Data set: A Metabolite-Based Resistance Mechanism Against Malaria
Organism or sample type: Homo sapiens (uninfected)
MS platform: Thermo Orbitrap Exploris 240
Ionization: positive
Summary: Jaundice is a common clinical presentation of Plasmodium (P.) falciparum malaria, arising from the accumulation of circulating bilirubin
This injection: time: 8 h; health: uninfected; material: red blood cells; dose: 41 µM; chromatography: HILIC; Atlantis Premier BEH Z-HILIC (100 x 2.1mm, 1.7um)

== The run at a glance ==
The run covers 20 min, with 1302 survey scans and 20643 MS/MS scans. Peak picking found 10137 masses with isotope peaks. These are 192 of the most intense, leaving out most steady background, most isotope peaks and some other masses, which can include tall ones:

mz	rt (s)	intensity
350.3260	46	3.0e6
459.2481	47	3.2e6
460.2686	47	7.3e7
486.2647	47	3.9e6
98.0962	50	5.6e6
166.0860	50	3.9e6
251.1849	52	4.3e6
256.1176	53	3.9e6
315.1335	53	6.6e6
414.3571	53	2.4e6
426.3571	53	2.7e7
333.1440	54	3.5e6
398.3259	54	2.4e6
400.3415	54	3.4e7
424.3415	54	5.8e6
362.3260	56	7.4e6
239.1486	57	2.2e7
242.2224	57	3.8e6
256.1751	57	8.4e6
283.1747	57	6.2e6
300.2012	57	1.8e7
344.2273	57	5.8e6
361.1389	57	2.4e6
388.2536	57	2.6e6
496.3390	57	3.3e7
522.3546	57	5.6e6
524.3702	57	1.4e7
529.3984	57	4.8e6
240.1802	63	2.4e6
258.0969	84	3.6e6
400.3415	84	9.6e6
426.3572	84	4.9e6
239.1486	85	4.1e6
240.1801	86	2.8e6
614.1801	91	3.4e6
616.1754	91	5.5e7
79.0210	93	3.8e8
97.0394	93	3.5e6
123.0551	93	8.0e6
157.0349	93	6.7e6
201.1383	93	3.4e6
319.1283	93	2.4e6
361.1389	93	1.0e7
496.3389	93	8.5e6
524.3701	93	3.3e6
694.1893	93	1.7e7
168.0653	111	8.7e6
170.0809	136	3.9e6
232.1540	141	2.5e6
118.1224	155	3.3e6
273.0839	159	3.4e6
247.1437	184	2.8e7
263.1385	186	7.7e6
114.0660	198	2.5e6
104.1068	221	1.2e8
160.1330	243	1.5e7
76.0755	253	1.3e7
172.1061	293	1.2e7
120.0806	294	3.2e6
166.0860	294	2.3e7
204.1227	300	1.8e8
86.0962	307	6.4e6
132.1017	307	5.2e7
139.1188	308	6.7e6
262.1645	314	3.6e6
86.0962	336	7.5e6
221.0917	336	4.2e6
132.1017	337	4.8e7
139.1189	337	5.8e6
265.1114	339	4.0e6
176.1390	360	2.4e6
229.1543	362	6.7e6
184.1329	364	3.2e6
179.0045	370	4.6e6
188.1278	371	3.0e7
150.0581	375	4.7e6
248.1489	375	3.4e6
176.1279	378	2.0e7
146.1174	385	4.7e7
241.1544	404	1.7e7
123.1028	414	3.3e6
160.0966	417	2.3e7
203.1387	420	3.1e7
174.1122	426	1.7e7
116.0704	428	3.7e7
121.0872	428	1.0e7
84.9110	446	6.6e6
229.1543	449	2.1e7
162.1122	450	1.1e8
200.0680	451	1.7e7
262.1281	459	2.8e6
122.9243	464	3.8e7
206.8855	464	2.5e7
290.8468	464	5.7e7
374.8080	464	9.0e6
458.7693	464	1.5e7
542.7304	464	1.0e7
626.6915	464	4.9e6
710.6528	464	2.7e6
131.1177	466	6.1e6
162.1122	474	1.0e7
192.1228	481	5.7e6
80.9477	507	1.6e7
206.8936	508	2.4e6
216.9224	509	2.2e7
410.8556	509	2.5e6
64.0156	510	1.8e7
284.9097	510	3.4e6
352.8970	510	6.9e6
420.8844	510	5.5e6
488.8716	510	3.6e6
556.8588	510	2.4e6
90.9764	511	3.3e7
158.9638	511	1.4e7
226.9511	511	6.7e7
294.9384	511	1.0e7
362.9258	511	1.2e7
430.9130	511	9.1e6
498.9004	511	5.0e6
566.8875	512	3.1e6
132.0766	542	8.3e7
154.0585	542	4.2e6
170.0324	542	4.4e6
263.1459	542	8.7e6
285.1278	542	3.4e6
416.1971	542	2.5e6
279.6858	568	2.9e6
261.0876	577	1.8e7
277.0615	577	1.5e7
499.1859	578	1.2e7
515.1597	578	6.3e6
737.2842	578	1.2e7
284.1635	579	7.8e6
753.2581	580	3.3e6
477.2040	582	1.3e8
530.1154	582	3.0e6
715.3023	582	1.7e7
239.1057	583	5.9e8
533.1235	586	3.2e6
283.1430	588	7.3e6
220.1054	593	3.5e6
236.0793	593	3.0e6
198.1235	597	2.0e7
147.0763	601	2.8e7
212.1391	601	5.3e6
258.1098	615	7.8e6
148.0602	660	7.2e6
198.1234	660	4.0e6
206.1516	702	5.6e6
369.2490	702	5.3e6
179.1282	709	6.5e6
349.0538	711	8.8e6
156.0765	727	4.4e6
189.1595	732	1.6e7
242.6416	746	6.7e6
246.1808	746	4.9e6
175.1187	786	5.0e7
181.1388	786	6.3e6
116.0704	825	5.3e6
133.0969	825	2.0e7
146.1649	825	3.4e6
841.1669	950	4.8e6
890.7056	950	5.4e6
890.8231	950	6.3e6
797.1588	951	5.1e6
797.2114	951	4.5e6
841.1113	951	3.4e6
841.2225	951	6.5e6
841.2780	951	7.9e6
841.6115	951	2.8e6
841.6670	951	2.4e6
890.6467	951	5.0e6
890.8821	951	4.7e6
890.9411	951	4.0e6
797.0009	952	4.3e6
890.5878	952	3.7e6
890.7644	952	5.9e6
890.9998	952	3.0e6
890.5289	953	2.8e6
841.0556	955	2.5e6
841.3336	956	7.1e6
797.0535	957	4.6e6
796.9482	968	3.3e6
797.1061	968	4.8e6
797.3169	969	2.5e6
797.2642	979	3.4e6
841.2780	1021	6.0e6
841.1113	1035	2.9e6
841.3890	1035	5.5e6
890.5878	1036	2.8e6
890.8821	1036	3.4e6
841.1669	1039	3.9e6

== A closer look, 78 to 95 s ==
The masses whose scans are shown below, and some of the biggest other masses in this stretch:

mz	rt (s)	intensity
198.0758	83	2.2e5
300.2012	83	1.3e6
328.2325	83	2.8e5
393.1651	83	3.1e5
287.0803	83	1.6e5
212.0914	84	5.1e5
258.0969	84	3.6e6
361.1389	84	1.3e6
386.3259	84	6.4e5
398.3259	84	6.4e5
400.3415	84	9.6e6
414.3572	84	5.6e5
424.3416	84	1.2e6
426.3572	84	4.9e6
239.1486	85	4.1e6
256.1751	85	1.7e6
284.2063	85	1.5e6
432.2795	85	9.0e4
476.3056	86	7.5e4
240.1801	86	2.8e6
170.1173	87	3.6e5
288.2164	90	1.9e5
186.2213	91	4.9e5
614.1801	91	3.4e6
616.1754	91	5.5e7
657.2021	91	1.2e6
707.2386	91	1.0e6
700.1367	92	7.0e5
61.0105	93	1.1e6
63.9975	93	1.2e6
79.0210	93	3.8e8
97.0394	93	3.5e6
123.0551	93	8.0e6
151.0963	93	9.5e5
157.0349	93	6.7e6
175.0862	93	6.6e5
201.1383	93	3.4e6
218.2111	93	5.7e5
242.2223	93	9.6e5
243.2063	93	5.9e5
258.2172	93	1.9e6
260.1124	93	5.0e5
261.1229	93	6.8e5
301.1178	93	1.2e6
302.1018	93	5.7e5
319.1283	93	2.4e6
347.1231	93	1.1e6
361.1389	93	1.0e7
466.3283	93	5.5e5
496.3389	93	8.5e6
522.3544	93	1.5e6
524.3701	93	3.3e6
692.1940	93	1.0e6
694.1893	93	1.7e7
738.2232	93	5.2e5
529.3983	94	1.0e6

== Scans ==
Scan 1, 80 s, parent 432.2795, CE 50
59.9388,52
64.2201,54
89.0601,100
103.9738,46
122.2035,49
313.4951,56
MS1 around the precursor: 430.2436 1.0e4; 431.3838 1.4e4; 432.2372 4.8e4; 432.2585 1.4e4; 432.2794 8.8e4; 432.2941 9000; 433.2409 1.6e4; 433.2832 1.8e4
Tentative composition C18H42NO10+. A better scan would help confirm this. Some main peaks are unassigned, so the spectrum may be mixed.

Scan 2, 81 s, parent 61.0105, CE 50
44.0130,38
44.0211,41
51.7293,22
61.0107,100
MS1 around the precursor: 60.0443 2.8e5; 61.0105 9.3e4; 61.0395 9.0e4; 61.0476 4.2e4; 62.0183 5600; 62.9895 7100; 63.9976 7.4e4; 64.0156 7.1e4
Tentative composition C2H5S+. This ion alone may not settle the call. The spectrum may be mixed.

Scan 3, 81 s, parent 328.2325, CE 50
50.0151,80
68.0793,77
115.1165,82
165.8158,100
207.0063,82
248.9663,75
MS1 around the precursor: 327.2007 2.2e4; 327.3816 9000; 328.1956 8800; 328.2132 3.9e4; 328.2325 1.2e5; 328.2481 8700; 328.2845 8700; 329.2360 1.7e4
Ion formula C14H34NO7+; adduct and structure open. A better scan would help confirm this. Some main peaks are unassigned, so the spectrum may be mixed.

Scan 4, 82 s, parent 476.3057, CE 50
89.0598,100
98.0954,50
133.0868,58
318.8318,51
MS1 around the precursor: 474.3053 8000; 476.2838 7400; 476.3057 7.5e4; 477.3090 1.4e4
Ion formula C20H46NO11+; adduct and structure open. Estimated probability 0.93.
Peak formulas, by exact mass:
- 133.0868 C6H13O3+
- 89.0598 C4H9O2+

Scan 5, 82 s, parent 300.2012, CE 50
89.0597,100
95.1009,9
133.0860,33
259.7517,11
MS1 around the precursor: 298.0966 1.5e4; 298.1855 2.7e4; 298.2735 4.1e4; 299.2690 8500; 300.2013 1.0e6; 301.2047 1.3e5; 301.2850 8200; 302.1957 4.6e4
[M+NH4]+ of C12H26O7; a weak lead is Hexaethylene glycol, OCCOCCOCCOCCOCCOCCO or something close to it. Estimated probability 0.63.
Possible structures for C12H26O7 [M+NH4]+ (probability):
- Hexaethylene glycol, OCCOCCOCCOCCOCCOCCO 0.49
- not listed 0.51
Peak formulas, by exact mass:
- 133.0860 C6H13O3+
- 89.0597 C4H9O2+

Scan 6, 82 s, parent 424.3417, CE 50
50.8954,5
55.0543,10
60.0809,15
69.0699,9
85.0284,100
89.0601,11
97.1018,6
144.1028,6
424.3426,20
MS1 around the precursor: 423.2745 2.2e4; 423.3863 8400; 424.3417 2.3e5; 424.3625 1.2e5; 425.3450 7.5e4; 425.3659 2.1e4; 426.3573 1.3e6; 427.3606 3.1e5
Ion formula C25H46NO4+; adduct and structure open. Estimated probability 1.00. Class: Fatty Acyls.
Peak formulas, by exact mass:
- 424.3426 precursor
- 144.1028 C7H14NO2+
- 97.1018 C7H13+
- 85.0284 C4H5O2+
- 69.0699 C5H9+
- 60.0809 C3H10N+
- 55.0543 C4H7+

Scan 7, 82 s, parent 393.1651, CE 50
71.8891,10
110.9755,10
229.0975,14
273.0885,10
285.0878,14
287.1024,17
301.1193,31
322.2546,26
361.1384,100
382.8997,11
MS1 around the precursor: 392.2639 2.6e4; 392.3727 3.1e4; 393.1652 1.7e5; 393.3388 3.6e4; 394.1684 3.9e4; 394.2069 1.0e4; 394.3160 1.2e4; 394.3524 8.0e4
Tentative composition C19H25N2O7+. Estimated probability 0.50.
Peak formulas, by exact mass:
- 361.1384 C18H21N2O6+ (loss of CH4O)
- 287.1024 C15H15N2O4+
- 229.0975 C13H13N2O2+

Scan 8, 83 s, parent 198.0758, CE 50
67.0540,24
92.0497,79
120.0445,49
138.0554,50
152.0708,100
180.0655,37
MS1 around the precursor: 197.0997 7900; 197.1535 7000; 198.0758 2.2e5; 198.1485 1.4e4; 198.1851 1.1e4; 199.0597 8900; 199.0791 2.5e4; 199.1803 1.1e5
Likely formula C9H11NO4 ([M+H]+, ion C9H12NO4+). Estimated probability 0.96.
Peak formulas, by exact mass:
- 180.0655 C9H10NO3+ (loss of H2O)
- 152.0708 C8H10NO2+ (loss of CH2O2)
- 138.0554 C7H8NO2+ (loss of C2H4O2)
- 120.0445 C7H6NO+ (loss of C2H6O3)
- 92.0497 C6H6N+
- 67.0540 C5H7+

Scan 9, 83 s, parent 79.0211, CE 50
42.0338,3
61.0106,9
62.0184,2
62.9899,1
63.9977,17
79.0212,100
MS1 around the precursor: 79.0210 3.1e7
Likely Dimethyl sulfoxide, C[S+](C)[O-] (C2H6OS, [M+H]+). Estimated probability 0.90.
Possible structures for C2H6OS [M+H]+ (probability):
- Dimethyl sulfoxide, C[S+](C)[O-] 0.90
- not listed 0.10
Peak formulas, by exact mass:
- 79.0212 precursor
- 62.9899 CH3OS+ (loss of CH4)
- 61.0106 C2H5S+ (loss of H2O)

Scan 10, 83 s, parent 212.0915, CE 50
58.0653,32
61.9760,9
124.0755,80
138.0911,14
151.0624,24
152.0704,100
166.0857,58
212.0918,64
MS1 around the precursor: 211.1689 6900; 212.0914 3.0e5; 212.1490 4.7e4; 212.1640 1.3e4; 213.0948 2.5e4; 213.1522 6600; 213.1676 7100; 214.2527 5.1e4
Ion formula C10H14NO4+; adduct and structure open. Estimated probability 1.00.
Peak formulas, by exact mass:
- 212.0918 precursor
- 166.0857 C9H12NO2+ (loss of CH2O2)
- 152.0704 C8H10NO2+ (loss of C2H4O2)
- 151.0624 C8H9NO2+•
- 138.0911 C8H12NO+ (loss of C2H2O3)
- 124.0755 C7H10NO+ (loss of C3H4O3)
- 58.0653 C3H8N+

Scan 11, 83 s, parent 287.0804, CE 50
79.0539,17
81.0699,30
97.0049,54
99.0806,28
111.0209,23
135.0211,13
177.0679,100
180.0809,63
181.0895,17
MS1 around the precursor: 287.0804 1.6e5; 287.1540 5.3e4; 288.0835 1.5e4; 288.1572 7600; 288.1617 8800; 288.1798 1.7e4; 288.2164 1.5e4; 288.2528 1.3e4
Likely formula C9H20O6P2 ([M+H]+, ion C9H21O6P2+). Estimated probability 0.70.
Possible structures for C9H20O6P2 [M+H]+ (probability):
- CCC1(COP(C)(=O)OC)COP(C)(=O)OC1 0.38
- not listed 0.62
Peak formulas, by exact mass:
- 177.0679 C7H14O3P+
- 135.0211 C4H8O3P+
- 111.0209 C2H8O3P+
- 99.0806 C6H11O+
- 97.0049 CH6O3P+
- 81.0699 C6H9+
- 79.0539 C6H7+

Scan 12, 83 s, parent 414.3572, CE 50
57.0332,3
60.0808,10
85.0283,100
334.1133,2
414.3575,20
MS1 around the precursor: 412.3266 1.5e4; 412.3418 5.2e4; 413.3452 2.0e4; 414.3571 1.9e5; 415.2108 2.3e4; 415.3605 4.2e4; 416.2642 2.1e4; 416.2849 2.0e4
Ion formula C24H48NO4+; adduct and structure open. Estimated probability 1.00. Class: Fatty Acyls.
Peak formulas, by exact mass:
- 414.3575 precursor
- 85.0283 C4H5O2+
- 60.0808 C3H10N+

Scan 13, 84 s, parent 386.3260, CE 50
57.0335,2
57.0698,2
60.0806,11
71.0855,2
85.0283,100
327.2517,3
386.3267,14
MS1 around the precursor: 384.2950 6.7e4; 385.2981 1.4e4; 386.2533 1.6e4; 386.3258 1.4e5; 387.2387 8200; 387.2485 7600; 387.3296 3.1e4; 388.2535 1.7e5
[M+H]+ of CAR 15:0, C22H43NO4 (rule-based lipid annotation).
Peak formulas, by exact mass:
- 386.3267 precursor
- 85.0283 C4H5O2+
- 60.0806 C3H10N+

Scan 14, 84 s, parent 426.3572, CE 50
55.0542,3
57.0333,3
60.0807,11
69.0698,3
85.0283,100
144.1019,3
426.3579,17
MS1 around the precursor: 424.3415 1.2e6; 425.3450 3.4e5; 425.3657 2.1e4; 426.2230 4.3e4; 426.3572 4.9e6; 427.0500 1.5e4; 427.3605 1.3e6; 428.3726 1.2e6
Ion formula C25H48NO4+; adduct and structure open. Estimated probability 1.00.
Peak formulas, by exact mass:
- 426.3579 precursor
- 85.0283 C4H5O2+
- 60.0807 C3H10N+

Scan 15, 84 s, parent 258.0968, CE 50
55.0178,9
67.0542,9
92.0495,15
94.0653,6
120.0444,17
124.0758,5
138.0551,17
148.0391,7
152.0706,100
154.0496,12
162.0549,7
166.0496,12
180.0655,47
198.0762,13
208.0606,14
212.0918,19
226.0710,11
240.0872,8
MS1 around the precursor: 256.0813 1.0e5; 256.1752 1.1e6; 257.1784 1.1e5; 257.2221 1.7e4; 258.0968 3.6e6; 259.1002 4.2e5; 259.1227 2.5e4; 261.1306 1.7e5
Likely formula C11H15NO6 ([M+H]+, ion C11H16NO6+). Estimated probability 0.98.
Possible structures for C11H15NO6 [M+H]+ (probability):
- COC(=O)CCC(C#N)(CCC(=O)O)C(=O)OC (in silico) 0.09
- COC(=O)C(CC(=O)O)C1N=CCCC1C(=O)O 0.05
- COC(=O)C1C(C(=O)O)C2CCC1N2C(=O)OC 0.03
- not listed 0.83
Peak formulas, by exact mass:
- 240.0872 C11H14NO5+ (loss of H2O)
- 226.0710 C10H12NO5+ (loss of CH4O)
- 212.0918 C10H14NO4+ (loss of CH2O2)
- 208.0606 C10H10NO4+
- 198.0762 C9H12NO4+ (loss of C2H4O2)
- 180.0655 C9H10NO3+ (loss of C2H6O3)
- 166.0496 C8H8NO3+ (loss of C3H8O3)
- 162.0549 C9H8NO2+
- 154.0496 C7H8NO3+
- 152.0706 C8H10NO2+
- 148.0391 C8H6NO2+
- 138.0551 C7H8NO2+
- 124.0758 C7H10NO+
- 120.0444 C7H6NO+
- 94.0653 C6H8N+
- 92.0495 C6H6N+
- 67.0542 C5H7+
- 55.0178 C3H3O+

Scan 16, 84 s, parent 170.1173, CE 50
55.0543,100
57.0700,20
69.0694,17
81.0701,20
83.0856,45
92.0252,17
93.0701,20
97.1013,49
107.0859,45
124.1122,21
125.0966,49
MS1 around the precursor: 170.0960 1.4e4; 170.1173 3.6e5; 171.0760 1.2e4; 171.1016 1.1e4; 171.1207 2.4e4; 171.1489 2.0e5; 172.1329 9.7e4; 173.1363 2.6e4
Ion formula C9H16NO2+; adduct and structure open. Estimated probability 1.00.
Peak formulas, by exact mass:
- 125.0966 C8H13O+ (loss of CH3NO)
- 124.1122 C8H14N+ (loss of CH2O2)
- 107.0859 C8H11+ (loss of CH5NO2)
- 97.1013 C7H13+ (loss of C2H3NO2)
- 93.0701 C7H9+ (loss of C2H7NO2)
- 92.0252 C6H4O+•
- 83.0856 C6H11+ (loss of C3H5NO2)
- 81.0701 C6H9+ (loss of C3H7NO2)
- 69.0694 C5H9+
- 57.0700 C4H9+
- 55.0543 C4H7+

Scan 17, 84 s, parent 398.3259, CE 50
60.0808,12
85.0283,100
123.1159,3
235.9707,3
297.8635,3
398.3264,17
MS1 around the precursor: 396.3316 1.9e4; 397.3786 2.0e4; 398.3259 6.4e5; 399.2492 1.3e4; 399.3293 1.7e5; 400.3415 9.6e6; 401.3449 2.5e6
Ion formula C23H44NO4+; adduct and structure open. Estimated probability 0.98.
Peak formulas, by exact mass:
- 398.3264 precursor
- 85.0283 C4H5O2+
- 60.0808 C3H10N+

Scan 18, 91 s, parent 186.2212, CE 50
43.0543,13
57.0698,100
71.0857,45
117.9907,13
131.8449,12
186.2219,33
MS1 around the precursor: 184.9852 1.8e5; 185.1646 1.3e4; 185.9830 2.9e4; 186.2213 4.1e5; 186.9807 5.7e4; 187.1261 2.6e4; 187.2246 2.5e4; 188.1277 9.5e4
Ion formula C12H28N+; adduct and structure open. Estimated probability 1.00. Class: Organonitrogen compounds.
Peak formulas, by exact mass:
- 186.2219 precursor
- 71.0857 C5H11+
- 57.0698 C4H9+
- 43.0543 C3H7+

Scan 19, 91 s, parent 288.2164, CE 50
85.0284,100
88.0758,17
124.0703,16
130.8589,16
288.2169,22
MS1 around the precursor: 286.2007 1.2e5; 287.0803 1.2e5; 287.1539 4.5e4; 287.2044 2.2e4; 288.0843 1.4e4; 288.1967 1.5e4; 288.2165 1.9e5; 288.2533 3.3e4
Ion formula C15H30NO4+; adduct and structure open. Estimated probability 0.95. Class: Fatty Acyls.
Peak formulas, by exact mass:
- 288.2169 precursor
- 88.0758 C4H10NO+
- 85.0284 C4H5O2+

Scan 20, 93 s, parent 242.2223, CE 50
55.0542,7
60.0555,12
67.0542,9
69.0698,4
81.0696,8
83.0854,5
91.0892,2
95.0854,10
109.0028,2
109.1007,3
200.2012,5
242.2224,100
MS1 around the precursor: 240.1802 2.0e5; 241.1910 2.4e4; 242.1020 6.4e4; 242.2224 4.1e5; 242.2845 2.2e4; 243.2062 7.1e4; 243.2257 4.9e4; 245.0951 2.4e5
Ion formula C13H28N3O+; adduct and structure open. Estimated probability 0.99.
Peak formulas, by exact mass:
- 242.2224 precursor
- 200.2012 C12H26NO+ (loss of CH2N2)
- 109.1007 C8H13+
- 95.0854 C7H11+
- 83.0854 C6H11+
- 81.0696 C6H9+
- 69.0698 C5H9+
- 67.0542 C5H7+
- 55.0542 C4H7+

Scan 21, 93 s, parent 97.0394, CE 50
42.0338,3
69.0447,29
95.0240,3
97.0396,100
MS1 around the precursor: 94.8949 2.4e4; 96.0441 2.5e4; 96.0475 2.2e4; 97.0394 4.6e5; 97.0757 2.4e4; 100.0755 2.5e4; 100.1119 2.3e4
Likely formula C4H4N2O ([M+H]+, ion C4H5N2O+). Estimated probability 0.98.
Possible structures for C4H4N2O [M+H]+ (probability):
- 1H-imidazole-5-carbaldehyde, O=Cc1cnc[nH]1 0.49
- not listed 0.51
Peak formulas, by exact mass:
- 97.0396 precursor
- 69.0447 C3H5N2+ (loss of CO)
- 42.0338 C2H4N+ (loss of C2HNO)

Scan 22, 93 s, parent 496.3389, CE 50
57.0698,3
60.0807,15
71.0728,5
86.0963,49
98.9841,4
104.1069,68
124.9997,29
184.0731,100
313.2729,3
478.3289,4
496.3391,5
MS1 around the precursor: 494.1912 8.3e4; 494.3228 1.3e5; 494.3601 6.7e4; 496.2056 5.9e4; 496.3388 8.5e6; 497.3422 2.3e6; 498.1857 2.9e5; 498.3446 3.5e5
Level 3: LPC 16:0 | C24H50NO7P | [M+H]+.
Peak formulas, by exact mass:
- 496.3391 precursor
- 478.3289 C24H49NO6P+ (loss of H2O)
- 184.0731 C5H15NO4P+
- 124.9997 C2H6O4P+
- 104.1069 C5H14NO+
- 86.0963 C5H12N+
- 60.0807 C3H10N+

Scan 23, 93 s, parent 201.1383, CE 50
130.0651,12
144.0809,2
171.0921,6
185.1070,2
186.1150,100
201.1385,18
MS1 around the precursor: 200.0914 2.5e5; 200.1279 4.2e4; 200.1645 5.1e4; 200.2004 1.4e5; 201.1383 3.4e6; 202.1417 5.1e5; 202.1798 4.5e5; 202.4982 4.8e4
Likely formula C13H16N2 ([M+H]+, ion C13H17N2+). Estimated probability 0.89.
Peak formulas, by exact mass:
- 201.1385 precursor
- 186.1150 C12H14N2+•
- 171.0921 C11H11N2+ (loss of C2H6)
- 130.0651 C9H8N+ (loss of C4H9N)

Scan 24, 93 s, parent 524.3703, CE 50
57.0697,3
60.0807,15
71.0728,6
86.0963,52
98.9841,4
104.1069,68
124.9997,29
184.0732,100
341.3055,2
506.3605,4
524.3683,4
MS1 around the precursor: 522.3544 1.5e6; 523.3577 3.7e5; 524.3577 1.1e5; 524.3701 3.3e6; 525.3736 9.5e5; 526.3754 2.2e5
Fragments are those of a lysophosphatidylcholine. Mass fits LPC 18:0, C26H54NO7P, as [M+H]+.
Peak formulas, by exact mass:
- 524.3683 precursor
- 184.0732 C5H15NO4P+
- 124.9997 C2H6O4P+
- 104.1069 C5H14NO+
- 86.0963 C5H12N+
- 60.0807 C3H10N+

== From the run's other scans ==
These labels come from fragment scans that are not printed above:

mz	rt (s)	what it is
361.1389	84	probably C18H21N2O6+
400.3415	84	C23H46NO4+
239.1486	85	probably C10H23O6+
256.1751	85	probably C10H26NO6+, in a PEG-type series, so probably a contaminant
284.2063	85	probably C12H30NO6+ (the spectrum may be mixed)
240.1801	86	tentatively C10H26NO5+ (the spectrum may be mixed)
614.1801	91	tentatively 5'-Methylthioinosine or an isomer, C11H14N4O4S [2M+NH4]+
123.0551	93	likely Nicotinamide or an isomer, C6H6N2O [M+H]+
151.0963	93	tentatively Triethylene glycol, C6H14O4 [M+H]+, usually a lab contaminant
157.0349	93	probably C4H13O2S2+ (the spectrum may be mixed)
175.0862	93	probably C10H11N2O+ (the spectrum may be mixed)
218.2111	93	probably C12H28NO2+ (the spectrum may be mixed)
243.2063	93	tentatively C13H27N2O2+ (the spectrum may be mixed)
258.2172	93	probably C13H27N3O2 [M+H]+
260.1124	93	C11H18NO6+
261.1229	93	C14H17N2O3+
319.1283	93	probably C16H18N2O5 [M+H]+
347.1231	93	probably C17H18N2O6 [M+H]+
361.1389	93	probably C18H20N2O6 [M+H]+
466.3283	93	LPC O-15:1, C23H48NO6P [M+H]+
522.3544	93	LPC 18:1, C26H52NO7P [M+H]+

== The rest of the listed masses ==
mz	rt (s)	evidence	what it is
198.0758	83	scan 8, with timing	C9H12NO4+, probably an in-source fragment of the molecule that gives 258.0969 (C11H15NO6)
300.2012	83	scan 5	tentatively Hexaethylene glycol or an isomer, C12H26O7 [M+NH4]+, usually a lab contaminant
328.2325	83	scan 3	probably C14H34NO7+ (the spectrum may be mixed)
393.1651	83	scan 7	tentatively C19H25N2O7+
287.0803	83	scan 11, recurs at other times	probably C9H20O6P2 [M+H]+ (perhaps background, or a peak's tail)
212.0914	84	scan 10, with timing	C10H14NO4+, probably an in-source fragment of the molecule that gives 258.0969 (C11H15NO6)
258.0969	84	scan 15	probably C11H15NO6 [M+H]+
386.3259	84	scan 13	CAR 15:0, C22H43NO4 [M+H]+
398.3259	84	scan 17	C23H44NO4+
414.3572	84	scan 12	C24H48NO4+
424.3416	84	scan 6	C25H46NO4+
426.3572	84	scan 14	C25H48NO4+
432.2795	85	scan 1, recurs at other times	tentatively C18H42NO10+ (the spectrum may be mixed) (perhaps background, or a peak's tail)
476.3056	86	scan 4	C20H46NO11+
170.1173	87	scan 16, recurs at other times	C9H16NO2+ (perhaps background, or a peak's tail)
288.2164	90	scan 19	C15H30NO4+
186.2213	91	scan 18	C12H28N+
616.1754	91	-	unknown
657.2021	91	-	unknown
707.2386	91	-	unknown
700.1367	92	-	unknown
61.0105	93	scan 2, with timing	C2H5S+, probably an in-source fragment of the molecule that gives 79.0210 (likely Dimethyl sulfoxide), usually a lab contaminant
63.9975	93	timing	probably an in-source fragment of the molecule that gives 79.0210 (likely Dimethyl sulfoxide), usually a lab contaminant
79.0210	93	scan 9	likely Dimethyl sulfoxide, C2H6OS [M+H]+, usually a lab contaminant
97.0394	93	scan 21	probably C4H4N2O [M+H]+
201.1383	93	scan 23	probably C13H16N2 [M+H]+
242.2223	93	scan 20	C13H28N3O+
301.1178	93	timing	probably [M+H-H2O]+ of the molecule that gives 319.1283 (C16H18N2O5)
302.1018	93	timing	probably [M+H-NH3]+ of the molecule that gives 319.1283 (C16H18N2O5)
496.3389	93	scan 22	LPC 16:0, C24H50NO7P [M+H]+
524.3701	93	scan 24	LPC 18:0, C26H54NO7P [M+H]+
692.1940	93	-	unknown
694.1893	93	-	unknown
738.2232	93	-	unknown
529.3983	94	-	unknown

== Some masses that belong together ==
- At 84 s, 3 masses probably come from one molecule, C11H15NO6: 258.0969 [M+H]+, 198.0758 fragment and 212.0914 fragment.
- At 93 s, 3 masses probably come from one molecule, likely Dimethyl sulfoxide (C2H6OS), usually a lab contaminant: 79.0210 [M+H]+, 61.0105 fragment and 63.9975 fragment.
- At 93 s, 3 masses probably come from one molecule, C16H18N2O5: 319.1283 [M+H]+, 301.1178 [M+H-H2O]+ and 302.1018 [M+H-NH3]+.